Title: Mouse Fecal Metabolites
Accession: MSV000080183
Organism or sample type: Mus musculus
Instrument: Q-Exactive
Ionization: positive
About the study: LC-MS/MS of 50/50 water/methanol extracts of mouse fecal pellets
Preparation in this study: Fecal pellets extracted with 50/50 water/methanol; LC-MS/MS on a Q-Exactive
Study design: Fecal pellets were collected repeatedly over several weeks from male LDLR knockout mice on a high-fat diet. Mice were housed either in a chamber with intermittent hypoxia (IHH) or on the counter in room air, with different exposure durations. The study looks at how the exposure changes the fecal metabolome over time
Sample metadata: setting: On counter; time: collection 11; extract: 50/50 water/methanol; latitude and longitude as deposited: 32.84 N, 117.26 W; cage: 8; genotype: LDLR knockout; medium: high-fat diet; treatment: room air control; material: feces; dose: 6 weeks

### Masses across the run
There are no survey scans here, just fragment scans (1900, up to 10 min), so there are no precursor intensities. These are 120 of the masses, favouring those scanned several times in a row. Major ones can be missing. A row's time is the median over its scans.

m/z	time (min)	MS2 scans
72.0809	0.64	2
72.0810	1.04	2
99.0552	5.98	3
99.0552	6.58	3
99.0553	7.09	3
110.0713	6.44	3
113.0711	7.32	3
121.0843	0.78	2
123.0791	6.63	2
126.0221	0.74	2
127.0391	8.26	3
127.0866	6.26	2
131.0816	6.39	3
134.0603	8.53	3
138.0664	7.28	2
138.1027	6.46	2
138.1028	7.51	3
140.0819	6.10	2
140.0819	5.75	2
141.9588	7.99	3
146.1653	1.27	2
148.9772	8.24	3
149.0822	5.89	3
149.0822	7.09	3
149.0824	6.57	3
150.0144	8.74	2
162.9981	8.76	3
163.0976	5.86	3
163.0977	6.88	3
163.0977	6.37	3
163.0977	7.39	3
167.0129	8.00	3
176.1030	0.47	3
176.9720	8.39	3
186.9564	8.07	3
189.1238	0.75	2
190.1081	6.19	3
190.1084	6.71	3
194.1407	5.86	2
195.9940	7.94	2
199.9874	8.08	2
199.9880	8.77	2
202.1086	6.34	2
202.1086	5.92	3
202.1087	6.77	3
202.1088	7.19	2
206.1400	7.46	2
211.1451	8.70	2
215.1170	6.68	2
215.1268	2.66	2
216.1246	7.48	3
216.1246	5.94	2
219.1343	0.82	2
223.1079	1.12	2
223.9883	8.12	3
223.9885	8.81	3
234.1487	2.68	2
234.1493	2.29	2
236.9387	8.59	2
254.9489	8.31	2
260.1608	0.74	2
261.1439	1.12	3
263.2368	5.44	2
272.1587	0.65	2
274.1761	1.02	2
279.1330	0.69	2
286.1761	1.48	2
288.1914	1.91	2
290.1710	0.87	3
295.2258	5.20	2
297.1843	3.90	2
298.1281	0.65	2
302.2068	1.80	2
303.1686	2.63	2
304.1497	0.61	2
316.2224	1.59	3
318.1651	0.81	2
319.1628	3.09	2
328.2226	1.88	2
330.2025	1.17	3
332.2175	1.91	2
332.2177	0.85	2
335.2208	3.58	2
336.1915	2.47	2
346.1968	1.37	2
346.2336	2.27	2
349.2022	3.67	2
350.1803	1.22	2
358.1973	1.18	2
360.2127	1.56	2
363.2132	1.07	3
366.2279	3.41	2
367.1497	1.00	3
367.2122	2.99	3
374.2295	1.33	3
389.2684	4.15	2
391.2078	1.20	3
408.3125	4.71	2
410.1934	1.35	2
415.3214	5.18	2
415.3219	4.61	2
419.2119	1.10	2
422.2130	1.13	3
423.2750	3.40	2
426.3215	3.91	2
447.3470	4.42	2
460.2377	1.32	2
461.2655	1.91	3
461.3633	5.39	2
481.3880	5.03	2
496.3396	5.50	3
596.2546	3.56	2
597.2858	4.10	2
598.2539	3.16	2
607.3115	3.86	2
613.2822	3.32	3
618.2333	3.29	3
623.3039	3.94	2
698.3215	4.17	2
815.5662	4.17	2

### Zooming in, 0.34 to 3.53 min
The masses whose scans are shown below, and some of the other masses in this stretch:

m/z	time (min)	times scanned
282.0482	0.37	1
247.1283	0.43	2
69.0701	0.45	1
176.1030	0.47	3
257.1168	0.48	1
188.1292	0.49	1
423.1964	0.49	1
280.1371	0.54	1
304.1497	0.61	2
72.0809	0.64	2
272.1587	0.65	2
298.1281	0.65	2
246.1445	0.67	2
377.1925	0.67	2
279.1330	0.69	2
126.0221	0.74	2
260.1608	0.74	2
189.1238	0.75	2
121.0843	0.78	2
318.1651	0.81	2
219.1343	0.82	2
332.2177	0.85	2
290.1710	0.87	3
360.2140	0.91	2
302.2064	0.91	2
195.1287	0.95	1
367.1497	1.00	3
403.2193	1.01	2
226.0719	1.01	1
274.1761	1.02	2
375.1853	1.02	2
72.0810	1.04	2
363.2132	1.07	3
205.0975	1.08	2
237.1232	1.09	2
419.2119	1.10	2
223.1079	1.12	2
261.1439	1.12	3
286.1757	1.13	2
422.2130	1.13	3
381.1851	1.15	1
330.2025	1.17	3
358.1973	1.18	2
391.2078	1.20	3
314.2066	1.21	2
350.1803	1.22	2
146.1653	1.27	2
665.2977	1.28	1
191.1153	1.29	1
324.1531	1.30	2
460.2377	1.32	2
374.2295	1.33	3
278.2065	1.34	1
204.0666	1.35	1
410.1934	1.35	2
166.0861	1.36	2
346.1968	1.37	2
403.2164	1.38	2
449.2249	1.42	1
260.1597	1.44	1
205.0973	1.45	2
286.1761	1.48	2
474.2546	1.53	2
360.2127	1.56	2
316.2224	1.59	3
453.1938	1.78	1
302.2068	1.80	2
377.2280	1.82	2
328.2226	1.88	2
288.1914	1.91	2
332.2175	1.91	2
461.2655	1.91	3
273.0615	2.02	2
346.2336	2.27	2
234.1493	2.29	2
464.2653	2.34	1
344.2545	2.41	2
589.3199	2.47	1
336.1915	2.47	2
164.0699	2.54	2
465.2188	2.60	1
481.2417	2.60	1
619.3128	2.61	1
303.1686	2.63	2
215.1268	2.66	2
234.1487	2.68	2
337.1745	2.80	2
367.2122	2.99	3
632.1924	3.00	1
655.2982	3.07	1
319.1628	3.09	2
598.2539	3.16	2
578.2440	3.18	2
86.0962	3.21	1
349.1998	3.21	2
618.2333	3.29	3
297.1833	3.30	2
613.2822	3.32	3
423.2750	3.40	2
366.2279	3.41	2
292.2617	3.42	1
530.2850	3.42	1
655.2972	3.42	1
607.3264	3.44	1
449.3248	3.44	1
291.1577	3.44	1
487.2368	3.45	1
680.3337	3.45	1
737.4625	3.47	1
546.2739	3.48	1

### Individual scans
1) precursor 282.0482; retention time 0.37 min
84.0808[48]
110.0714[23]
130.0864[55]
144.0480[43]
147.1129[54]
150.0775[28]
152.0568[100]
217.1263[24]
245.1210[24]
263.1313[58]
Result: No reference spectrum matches. Formula: undetermined.

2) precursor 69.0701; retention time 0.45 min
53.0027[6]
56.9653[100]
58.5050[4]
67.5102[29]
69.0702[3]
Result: Best ion formula, uncertain: C5H9+. Another ion of the same compound would help confirm this. Much of the strong signal is not assigned to this ion.

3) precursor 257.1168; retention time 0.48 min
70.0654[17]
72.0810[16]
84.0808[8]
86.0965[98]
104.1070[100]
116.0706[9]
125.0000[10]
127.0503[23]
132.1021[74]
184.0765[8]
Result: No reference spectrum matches. Formula: undetermined. Fragments with one fitting formula: 104.1070 C5H14NO+, 86.0965 C5H12N+, 84.0808 C5H10N+, 72.0810 C4H10N+, 70.0654 C4H8N+.

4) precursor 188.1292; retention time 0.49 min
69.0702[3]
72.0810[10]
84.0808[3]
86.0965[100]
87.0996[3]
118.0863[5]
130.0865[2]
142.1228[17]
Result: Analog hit: Gly-Ile | CCC(C)C(NC(=O)CN)C(=O)O | [M+H]+ | delta -0.9952 | +CH -N. Formula C9H17NO3, [M+H]+. The link is tentative.
Peak formulas, by exact mass: 69.0702 = C5H9+; 72.0810 = C4H10N+; 84.0808 = C5H10N+; 86.0965 = C5H12N+; 118.0863 = C5H12NO2+ loss of C4H6O; 130.0865 = C6H12NO2+ loss of C3H6O; 142.1228 = C8H16NO+ loss of CH2O2

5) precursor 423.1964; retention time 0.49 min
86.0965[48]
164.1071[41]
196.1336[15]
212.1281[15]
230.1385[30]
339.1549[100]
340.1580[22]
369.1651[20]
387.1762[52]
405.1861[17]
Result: Likely formula C17H30N2O10 ([M+H]+, ion C17H31N2O10+). (p = 0.96).
Peak formulas, by exact mass: 86.0965 = C5H12N+; 164.1071 = C10H14NO+; 196.1336 = C11H18NO2+; 212.1281 = C11H18NO3+; 230.1385 = C11H20NO4+; 339.1549 = C16H23N2O6+; 369.1651 = C17H25N2O7+ loss of 3 H2O; 387.1762 = C17H27N2O8+ loss of 2 H2O; 405.1861 = C17H29N2O9+ loss of H2O
Chance of each structure for C17H30N2O10 [M+H]+: N-Fructosyl isoleucylglutamate, CCC(C)C(NCC1(O)OCC(O)C(O)C1O)C(=O)NC(CCC(=O)O)C(=O)O: 14%; CC(C)CC(NCC(=O)C(O)C(O)C(O)CO)C(=O)NC(CCC(=O)O)C(=O)O (in silico): 10%; not listed: 76%

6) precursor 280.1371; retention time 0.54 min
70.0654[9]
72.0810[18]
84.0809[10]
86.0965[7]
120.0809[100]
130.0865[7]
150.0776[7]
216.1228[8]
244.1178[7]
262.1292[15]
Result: Likely formula C14H18N2O4 ([M+H]+, ion C14H19N2O4+). The selected precursor is its M+1 isotope peak. (p = 0.89)

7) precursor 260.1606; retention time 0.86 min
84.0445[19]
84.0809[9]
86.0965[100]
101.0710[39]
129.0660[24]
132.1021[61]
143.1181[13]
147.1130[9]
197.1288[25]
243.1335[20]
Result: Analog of gamma-Glutamylleucine (CC(C)CC(N=C(O)CCC(N)C(=O)O)C(=O)O); mass difference -0.9840, +HN -O. Likely C11H21N3O4, observed as [M+H]+. The formula is firmer than the structure.
Peak formulas, by exact mass: 84.0445 = C4H6NO+; 86.0965 = C5H12N+; 101.0710 = C4H9N2O+; 129.0660 = C5H9N2O2+; 132.1021 = C6H14NO2+; 197.1288 = C10H17N2O2+ loss of CH5NO2; 243.1335 = C11H19N2O4+ loss of NH3

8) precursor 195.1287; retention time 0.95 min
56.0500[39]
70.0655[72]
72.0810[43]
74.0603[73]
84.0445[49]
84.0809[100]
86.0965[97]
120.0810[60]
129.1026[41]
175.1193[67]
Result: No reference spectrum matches. Formula: undetermined. Fragments with one fitting formula: 86.0965 C5H12N+, 74.0603 C3H8NO+, 72.0810 C4H10N+.

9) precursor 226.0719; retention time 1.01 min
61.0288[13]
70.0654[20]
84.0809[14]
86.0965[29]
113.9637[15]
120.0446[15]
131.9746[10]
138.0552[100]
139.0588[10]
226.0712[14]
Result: Likely formula C10H11NO5 ([M+H]+, ion C10H12NO5+). (p = 0.97).
Peak formulas, by exact mass: 61.0288 = C2H5O2+; 70.0654 = C4H8N+; 120.0446 = C7H6NO+; 138.0552 = C7H8NO2+ loss of C3H4O3; 226.0712 = precursor
Chance of each structure for C10H11NO5 [M+H]+: O=C(O)c1ccc(NC(=O)C(O)CO)cc1 (in silico): 12%; 2,3-dihydroxypropanoyl 4-aminobenzoate, Nc1ccc(C(=O)OC(=O)C(O)CO)cc1: 4%; not listed: 84%

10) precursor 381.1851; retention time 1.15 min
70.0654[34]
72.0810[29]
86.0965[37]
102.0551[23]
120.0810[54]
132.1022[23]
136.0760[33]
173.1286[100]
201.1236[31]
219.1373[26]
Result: Likely formula C15H28N2O9 ([M+H]+, ion C15H29N2O9+). (p = 0.95). Likely class: Carboxylic acids and derivatives.
Peak formulas, by exact mass: 70.0654 = C4H8N+; 72.0810 = C4H10N+; 86.0965 = C5H12N+; 102.0551 = C4H8NO2+; 120.0810 = C8H10N+; 132.1022 = C6H14NO2+; 136.0760 = C8H10NO+; 173.1286 = C8H17N2O2+; 201.1236 = C9H17N2O3+; 219.1373 = C14H19O2+

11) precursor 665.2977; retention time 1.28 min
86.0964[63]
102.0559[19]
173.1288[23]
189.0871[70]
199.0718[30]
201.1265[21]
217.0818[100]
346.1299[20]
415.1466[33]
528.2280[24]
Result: Likely formula C26H44N6O14 ([M+H]+, ion C26H45N6O14+). (p = 0.94). Likely class: Polypeptides.
Peak formulas, by exact mass: 86.0964 = C5H12N+; 102.0559 = C4H8NO2+; 173.1288 = C8H17N2O2+; 201.1265 = C14H17O+

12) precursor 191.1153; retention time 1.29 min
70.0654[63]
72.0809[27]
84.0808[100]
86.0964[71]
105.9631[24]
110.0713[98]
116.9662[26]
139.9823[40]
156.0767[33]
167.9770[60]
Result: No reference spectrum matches. Formula: undetermined. Fragments with one fitting formula: 86.0964 C5H12N+, 84.0808 C5H10N+, 72.0809 C4H10N+, 70.0654 C4H8N+.

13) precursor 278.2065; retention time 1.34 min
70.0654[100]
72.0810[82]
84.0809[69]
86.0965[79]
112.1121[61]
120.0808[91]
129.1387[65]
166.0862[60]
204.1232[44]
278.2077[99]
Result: Composition C12H28N3O4+; not identified further. Another ion of the same compound would help confirm this. (p = 0.91).
Peak formulas, by exact mass: 70.0654 = C4H8N+; 72.0810 = C4H10N+; 84.0809 = C5H10N+; 86.0965 = C5H12N+; 112.1121 = C7H14N+; 120.0808 = C8H10N+; 129.1387 = C7H17N2+; 204.1232 = C9H18NO4+ loss of C3H10N2; 278.2077 = precursor

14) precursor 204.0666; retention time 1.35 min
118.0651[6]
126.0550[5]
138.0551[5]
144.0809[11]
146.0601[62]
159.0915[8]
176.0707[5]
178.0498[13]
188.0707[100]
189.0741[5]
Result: Best ion formula, uncertain: C11H10NO3+. This spectrum alone may not be enough to confirm it.

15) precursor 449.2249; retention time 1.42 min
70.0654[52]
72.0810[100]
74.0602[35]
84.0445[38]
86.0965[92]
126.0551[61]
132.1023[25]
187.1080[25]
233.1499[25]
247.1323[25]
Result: Best ion formula, uncertain: C18H33N4O9+. (p = 0.56).
Peak formulas, by exact mass: 70.0654 = C4H8N+; 72.0810 = C4H10N+; 74.0602 = C3H8NO+; 84.0445 = C4H6NO+; 86.0965 = C5H12N+; 126.0551 = C6H8NO2+; 132.1023 = C6H14NO2+; 187.1080 = C8H15N2O3+; 233.1499 = C10H21N2O4+; 247.1323 = C15H19O3+

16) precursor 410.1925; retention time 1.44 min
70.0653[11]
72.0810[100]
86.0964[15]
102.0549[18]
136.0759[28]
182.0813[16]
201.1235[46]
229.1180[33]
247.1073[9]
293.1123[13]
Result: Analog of Glu-Val-Phe (CC(C)C(NC(=O)C(N)CCC(=O)O)C(=O)NC(Cc1ccccc1)C(=O)O); mass difference +15.9949, +O. So [M+H]+ of C19H27N3O7. Treat the relationship as a lead only.
Peak formulas, by exact mass: 70.0653 = C4H8N+; 72.0810 = C4H10N+; 86.0964 = C5H12N+; 102.0549 = C4H8NO2+; 136.0759 = C8H10NO+; 182.0813 = C9H12NO3+; 201.1235 = C9H17N2O3+; 229.1180 = C10H17N2O4+

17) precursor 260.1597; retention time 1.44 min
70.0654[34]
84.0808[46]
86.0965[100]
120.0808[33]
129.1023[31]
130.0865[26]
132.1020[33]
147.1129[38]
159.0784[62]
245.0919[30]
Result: Best ion formula, uncertain: C11H22N3O4+. (p = 0.78).
Peak formulas, by exact mass: 70.0654 = C4H8N+; 84.0808 = C5H10N+; 86.0965 = C5H12N+; 120.0808 = C8H10N+; 129.1023 = C6H13N2O+; 130.0865 = C6H12NO2+; 132.1020 = C6H14NO2+; 147.1129 = C6H15N2O2+; 159.0784 = C9H9N3+•

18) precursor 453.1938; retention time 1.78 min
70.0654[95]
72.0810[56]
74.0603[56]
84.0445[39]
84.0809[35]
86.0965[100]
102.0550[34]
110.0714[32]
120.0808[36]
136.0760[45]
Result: Likely formula C18H30N4O8 ([M+Na]+, ion C18H30N4NaO8+). Another ion of the same compound would help confirm this. (p = 0.71).
Peak formulas, by exact mass: 70.0654 = C4H8N+; 72.0810 = C4H10N+; 74.0603 = C3H8NO+; 84.0445 = C4H6NO+; 84.0809 = C5H10N+; 86.0965 = C5H12N+; 102.0550 = C4H8NO2+; 110.0714 = C5H8N3+; 120.0808 = C8H10N+; 136.0760 = C8H10NO+

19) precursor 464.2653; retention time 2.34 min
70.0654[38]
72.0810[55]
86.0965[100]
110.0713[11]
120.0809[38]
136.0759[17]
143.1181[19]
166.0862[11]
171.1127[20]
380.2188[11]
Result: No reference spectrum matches. Formula: undetermined. Fragments with one fitting formula: 120.0809 C8H10N+, 86.0965 C5H12N+, 72.0810 C4H10N+, 70.0654 C4H8N+.

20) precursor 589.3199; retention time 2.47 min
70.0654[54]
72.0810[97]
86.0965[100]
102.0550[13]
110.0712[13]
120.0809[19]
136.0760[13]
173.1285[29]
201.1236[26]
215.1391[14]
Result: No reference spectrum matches. Formula: undetermined. Fragments with one fitting formula: 120.0809 C8H10N+, 102.0550 C4H8NO2+, 86.0965 C5H12N+, 72.0810 C4H10N+, 70.0654 C4H8N+.

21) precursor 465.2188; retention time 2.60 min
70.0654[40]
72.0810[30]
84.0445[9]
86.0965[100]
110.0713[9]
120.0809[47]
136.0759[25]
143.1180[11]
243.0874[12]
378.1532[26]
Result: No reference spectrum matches. Formula: undetermined. Fragments with one fitting formula: 120.0809 C8H10N+, 86.0965 C5H12N+, 84.0445 C4H6NO+, 72.0810 C4H10N+, 70.0654 C4H8N+.

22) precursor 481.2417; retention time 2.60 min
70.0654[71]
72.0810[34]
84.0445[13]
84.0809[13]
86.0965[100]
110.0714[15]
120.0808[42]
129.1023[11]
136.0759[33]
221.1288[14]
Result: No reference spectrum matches. Formula: undetermined. Fragments with one fitting formula: 120.0808 C8H10N+, 86.0965 C5H12N+, 84.0809 C5H10N+, 84.0445 C4H6NO+, 72.0810 C4H10N+, 70.0654 C4H8N+.

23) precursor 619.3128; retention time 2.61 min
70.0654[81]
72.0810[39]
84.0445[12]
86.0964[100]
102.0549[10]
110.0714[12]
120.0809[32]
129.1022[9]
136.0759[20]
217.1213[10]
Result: Best ion formula, uncertain: C29H43N6O9+. This scan alone may not settle the call. (p = 0.60).
Peak formulas, by exact mass: 70.0654 = C4H8N+; 72.0810 = C4H10N+; 84.0445 = C4H6NO+; 86.0964 = C5H12N+; 102.0549 = C4H8NO2+; 110.0714 = C5H8N3+; 120.0809 = C8H10N+; 129.1022 = C6H13N2O+; 136.0759 = C8H10NO+

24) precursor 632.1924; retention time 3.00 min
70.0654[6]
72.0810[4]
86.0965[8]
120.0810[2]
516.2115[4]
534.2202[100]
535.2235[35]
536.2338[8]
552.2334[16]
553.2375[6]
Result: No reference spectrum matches. Formula: undetermined. Fragments with one fitting formula: 86.0965 C5H12N+, 70.0654 C4H8N+.

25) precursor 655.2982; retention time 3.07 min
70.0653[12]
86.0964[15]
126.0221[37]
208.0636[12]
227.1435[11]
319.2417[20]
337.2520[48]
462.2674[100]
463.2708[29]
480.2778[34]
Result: Best ion formula, uncertain: C28H51N2O11S2+. This scan alone may not settle the call. (p = 0.71).
Peak formulas, by exact mass: 70.0653 = C4H8N+; 86.0964 = C5H12N+; 126.0221 = C2H8NO3S+; 208.0636 = C7H14NO4S+; 227.1435 = C16H19O+

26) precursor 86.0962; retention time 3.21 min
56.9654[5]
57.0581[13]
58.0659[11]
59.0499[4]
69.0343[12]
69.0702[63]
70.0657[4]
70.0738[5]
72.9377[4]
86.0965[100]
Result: Likely formula C5H11N ([M+H]+, ion C5H12N+). (p = 0.78).
Peak formulas, by exact mass: 58.0659 = C3H8N+ loss of C2H4; 69.0702 = C5H9+ loss of NH3; 70.0657 = C4H8N+ loss of CH4; 86.0965 = precursor

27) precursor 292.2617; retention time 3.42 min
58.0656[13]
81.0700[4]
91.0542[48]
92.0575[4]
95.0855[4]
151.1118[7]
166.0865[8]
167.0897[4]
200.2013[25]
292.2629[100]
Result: Likely formula C19H34NO ([M]+, ion C19H34NO+). (p = 0.89). Likely class: Benzene and substituted derivatives.
Peak formulas, by exact mass: 58.0656 = C3H8N+; 81.0700 = C6H9+; 91.0542 = C7H7+; 95.0855 = C7H11+; 151.1118 = C10H15O+; 200.2013 = C12H26NO+ loss of C7H8; 292.2629 = precursor
Chance of each structure for C19H34NO [M]+: C[N+](C)(CCCCCCCCCCO)Cc1ccccc1 (in silico): 22%; not listed: 78%

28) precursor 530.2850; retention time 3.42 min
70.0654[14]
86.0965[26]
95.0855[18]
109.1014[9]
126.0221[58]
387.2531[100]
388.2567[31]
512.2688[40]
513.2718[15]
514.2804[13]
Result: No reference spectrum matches. Formula: undetermined. Fragments with one fitting formula: 109.1014 C8H13+, 95.0855 C7H11+, 86.0965 C5H12N+, 70.0654 C4H8N+.

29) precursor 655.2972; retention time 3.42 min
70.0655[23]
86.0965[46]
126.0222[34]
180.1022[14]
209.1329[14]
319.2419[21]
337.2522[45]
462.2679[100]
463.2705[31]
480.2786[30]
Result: Best ion formula, uncertain: C28H51N2O11S2+. This scan alone may not settle the call. (p = 0.71).
Peak formulas, by exact mass: 70.0655 = C4H8N+; 86.0965 = C5H12N+; 126.0222 = C2H8NO3S+; 180.1022 = C10H14NO2+

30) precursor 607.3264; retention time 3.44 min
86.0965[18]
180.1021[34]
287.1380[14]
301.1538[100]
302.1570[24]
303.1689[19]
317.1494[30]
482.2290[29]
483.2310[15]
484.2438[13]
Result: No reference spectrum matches. Formula: undetermined. Fragments with one fitting formula: 86.0965 C5H12N+.

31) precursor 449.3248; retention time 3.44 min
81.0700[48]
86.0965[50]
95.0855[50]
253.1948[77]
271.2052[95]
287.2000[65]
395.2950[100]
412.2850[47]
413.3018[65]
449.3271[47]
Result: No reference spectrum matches. Formula: undetermined. Mass differences fit 2 H2O to 413.3018, 3 H2O to 395.2950. Fragments with one fitting formula: 95.0855 C7H11+, 86.0965 C5H12N+, 81.0700 C6H9+.

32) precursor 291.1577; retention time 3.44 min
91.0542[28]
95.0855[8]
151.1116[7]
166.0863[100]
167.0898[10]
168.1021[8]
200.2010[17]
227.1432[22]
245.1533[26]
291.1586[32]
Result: Composition C17H23O4+; not identified further. Much of the strong signal is not assigned to this ion.

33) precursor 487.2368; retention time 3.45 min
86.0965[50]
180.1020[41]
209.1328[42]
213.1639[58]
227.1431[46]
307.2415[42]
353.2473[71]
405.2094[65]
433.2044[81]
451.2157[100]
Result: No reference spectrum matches. Ranked ion formulas (unconfirmed): C25H35N4O4S+, score 0.09. Mass differences fit 2 H2O to 451.2157, 3 H2O to 433.2044. Fragments with one fitting formula: 86.0965 C5H12N+.

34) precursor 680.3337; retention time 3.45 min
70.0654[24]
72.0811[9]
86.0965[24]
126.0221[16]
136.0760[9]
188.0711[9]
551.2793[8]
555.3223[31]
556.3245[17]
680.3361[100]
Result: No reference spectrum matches. Formula: undetermined. Fragments with one fitting formula: 86.0965 C5H12N+, 72.0811 C4H10N+, 70.0654 C4H8N+.

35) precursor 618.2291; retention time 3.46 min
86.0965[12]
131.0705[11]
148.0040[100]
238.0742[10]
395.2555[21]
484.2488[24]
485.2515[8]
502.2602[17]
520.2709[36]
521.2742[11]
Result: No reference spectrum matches. Formula: undetermined. Fragments with one fitting formula: 86.0965 C5H12N+.

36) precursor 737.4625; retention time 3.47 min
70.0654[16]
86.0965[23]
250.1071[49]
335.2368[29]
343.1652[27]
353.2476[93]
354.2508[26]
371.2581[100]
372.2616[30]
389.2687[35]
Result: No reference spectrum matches. Formula: undetermined. Fragments with one fitting formula: 86.0965 C5H12N+, 70.0654 C4H8N+.

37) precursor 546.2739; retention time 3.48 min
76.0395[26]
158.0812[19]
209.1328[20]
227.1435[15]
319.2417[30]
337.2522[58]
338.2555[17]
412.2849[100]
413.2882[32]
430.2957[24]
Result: [M+H]+ of C26H43NO9S; a weak lead is CC(CCC(=O)NCC(=O)O)C1CCC2C3C(O)CC4CC(OS(=O)(=O)O)CCC4(C)C3CC(O)C12C or something close to it. (p = 0.52).
Peak formulas, by exact mass: 76.0395 = C2H6NO2+; 158.0812 = C7H12NO3+; 209.1328 = C16H17+; 227.1435 = C16H19O+; 319.2417 = C24H31+; 337.2522 = C24H33O+; 412.2849 = C23H40O6+•; 430.2957 = C23H44NO4S+
Chance of each structure for C26H43NO9S [M+H]+: CC(CCC(=O)NCC(=O)O)C1CCC2C3C(O)CC4CC(OS(=O)(=O)O)CCC4(C)C3CC(O)C12C: 20%; CC(CCC(=O)NCC(=O)O)C1CCC2C3C(OS(=O)(=O)O)CC4CC(O)CCC4(C)C3CC(O)C12C: 6%; not listed: 74%

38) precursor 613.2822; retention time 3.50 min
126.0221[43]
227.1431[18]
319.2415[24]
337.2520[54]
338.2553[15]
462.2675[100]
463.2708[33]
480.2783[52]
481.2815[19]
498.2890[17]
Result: [M+NH4]+ of C26H45NO10S2; a weak lead is 3-Sulfocholyltaurine, CC(CCC(=O)NCCS(=O)(=O)O)C1CCC2C3C(O)CC4CC(OS(=O)(=O)O)CCC4(C)C3CC(O)C12C or something close to it. (p = 0.52). Likely class: Steroids and steroid derivatives.
Peak formulas, by exact mass: 126.0221 = C2H8NO3S+; 227.1431 = C16H19O+; 498.2890 = C23H48NO6S2+
Chance of each structure for C26H45NO10S2 [M+NH4]+: 3-Sulfocholyltaurine, CC(CCC(=O)NCCS(=O)(=O)O)C1CCC2C3C(O)CC4CC(OS(=O)(=O)O)CCC4(C)C3CC(O)C12C: 28%; CC(CCC(=O)NCCS(=O)(=O)O)C1CCC2C3C(OS(=O)(=O)O)CC4CC(O)CCC4(C)C3CC(O)C12C: 14%; CC(CCC(=O)NCCS(=O)(=O)O)C1CCC2C3C(O)CC4CC(O)CCC4(C)C3CC(OS(=O)(=O)O)C12C (in silico): 3%; not listed: 55%

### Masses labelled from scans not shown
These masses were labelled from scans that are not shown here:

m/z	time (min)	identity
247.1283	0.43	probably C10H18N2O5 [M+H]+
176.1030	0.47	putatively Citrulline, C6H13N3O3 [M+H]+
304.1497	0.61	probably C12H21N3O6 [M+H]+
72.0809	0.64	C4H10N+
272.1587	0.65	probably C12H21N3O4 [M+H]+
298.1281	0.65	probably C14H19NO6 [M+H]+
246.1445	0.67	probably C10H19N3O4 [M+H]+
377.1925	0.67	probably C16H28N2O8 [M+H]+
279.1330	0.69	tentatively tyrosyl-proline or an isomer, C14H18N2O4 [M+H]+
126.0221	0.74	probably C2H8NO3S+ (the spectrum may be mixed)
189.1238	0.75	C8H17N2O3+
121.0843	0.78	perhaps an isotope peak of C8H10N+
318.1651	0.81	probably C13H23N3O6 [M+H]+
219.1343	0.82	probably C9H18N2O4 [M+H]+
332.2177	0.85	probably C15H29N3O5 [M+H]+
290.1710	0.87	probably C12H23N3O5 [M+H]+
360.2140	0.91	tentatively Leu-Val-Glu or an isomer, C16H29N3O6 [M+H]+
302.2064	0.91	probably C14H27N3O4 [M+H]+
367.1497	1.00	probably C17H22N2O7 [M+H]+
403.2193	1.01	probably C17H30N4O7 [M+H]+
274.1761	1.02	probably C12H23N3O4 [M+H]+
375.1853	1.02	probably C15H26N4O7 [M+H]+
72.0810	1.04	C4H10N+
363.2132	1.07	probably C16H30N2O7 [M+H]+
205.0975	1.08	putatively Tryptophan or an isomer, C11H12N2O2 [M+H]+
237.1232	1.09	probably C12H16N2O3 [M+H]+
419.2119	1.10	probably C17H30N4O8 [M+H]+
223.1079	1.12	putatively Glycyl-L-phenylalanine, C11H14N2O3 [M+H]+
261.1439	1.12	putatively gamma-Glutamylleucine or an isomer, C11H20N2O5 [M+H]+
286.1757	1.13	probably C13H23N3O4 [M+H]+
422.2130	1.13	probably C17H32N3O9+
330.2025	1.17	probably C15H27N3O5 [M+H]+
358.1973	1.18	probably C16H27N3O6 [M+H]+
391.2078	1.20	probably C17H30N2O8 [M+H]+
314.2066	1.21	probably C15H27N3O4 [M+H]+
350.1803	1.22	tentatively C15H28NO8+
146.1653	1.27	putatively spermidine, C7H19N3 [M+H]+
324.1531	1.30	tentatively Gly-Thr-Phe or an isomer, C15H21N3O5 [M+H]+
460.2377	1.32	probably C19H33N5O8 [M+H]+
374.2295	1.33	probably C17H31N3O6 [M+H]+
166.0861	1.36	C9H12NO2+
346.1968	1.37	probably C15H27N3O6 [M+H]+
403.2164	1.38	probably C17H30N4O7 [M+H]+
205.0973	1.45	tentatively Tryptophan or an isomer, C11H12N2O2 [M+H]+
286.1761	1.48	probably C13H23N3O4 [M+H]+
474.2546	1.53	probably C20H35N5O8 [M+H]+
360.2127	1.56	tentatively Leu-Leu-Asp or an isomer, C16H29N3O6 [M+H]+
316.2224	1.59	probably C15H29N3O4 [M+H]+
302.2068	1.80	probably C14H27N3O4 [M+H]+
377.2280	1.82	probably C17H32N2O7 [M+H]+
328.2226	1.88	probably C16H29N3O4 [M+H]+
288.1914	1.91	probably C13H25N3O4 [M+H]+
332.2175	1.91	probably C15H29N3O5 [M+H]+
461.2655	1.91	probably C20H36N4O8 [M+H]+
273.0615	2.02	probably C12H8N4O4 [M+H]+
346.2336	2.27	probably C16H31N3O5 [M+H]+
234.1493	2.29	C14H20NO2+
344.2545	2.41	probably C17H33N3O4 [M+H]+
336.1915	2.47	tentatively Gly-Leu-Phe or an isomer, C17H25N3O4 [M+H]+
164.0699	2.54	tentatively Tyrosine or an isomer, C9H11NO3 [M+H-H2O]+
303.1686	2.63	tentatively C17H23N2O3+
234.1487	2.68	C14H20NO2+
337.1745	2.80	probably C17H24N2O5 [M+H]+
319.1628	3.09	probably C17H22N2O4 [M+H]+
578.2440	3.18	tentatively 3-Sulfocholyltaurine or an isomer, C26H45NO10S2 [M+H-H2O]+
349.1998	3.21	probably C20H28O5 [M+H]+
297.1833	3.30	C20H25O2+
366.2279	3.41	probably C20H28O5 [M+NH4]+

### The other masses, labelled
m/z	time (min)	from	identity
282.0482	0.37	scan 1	not assigned
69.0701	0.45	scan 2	tentatively C5H9+ (the spectrum may be mixed)
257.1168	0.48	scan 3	not assigned
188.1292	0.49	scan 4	probably C9H17NO3 [M+H]+
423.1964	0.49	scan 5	probably C17H30N2O10 [M+H]+
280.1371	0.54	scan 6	perhaps an isotope peak of C14H19N2O4+
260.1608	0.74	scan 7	probably C11H21N3O4 [M+H]+
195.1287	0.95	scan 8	not assigned
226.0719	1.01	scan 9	probably C10H11NO5 [M+H]+
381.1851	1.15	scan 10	probably C15H28N2O9 [M+H]+
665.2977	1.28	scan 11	probably C26H44N6O14 [M+H]+
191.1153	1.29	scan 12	not assigned
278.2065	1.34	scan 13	probably C12H28N3O4+
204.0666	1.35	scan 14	tentatively C11H10NO3+
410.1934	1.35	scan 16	probably C19H27N3O7 [M+H]+
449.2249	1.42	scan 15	tentatively C18H33N4O9+
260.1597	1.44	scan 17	tentatively C11H22N3O4+
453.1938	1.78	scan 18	probably C18H30N4O8 [M+Na]+
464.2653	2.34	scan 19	not assigned
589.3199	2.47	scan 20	not assigned
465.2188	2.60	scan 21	not assigned
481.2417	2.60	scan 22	not assigned
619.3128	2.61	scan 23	tentatively C29H43N6O9+
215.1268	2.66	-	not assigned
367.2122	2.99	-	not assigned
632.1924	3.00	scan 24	not assigned
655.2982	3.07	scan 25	tentatively C28H51N2O11S2+
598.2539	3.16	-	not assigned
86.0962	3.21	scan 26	probably C5H11N [M+H]+
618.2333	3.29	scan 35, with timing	probably [M+Na]+ of the molecule that gives 613.2822 (tentatively 3-Sulfocholyltaurine or an isomer)
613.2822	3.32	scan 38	tentatively 3-Sulfocholyltaurine or an isomer, C26H45NO10S2 [M+NH4]+
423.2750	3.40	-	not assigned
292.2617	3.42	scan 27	probably C19H34NO [M]+
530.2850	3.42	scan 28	not assigned
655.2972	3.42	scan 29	tentatively C28H51N2O11S2+
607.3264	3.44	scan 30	not assigned
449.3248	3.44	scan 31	not assigned
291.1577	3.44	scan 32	probably C17H23O4+ (the spectrum may be mixed)
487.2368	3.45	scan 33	not assigned
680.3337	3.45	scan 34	not assigned
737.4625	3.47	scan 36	not assigned
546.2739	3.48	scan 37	tentatively CC(CCC(=O)NCC(=O)O)C1CCC2C3C(O)CC4CC(OS(=O)(=O)O)CCC4(C)C3CC(O)C12C or an isomer, C26H43NO9S [M+H]+

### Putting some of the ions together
- At 3.32 min, 2 masses probably come from one molecule, tentatively 3-Sulfocholyltaurine or an isomer (C26H45NO10S2): 613.2822 [M+NH4]+ and 618.2333 [M+Na]+.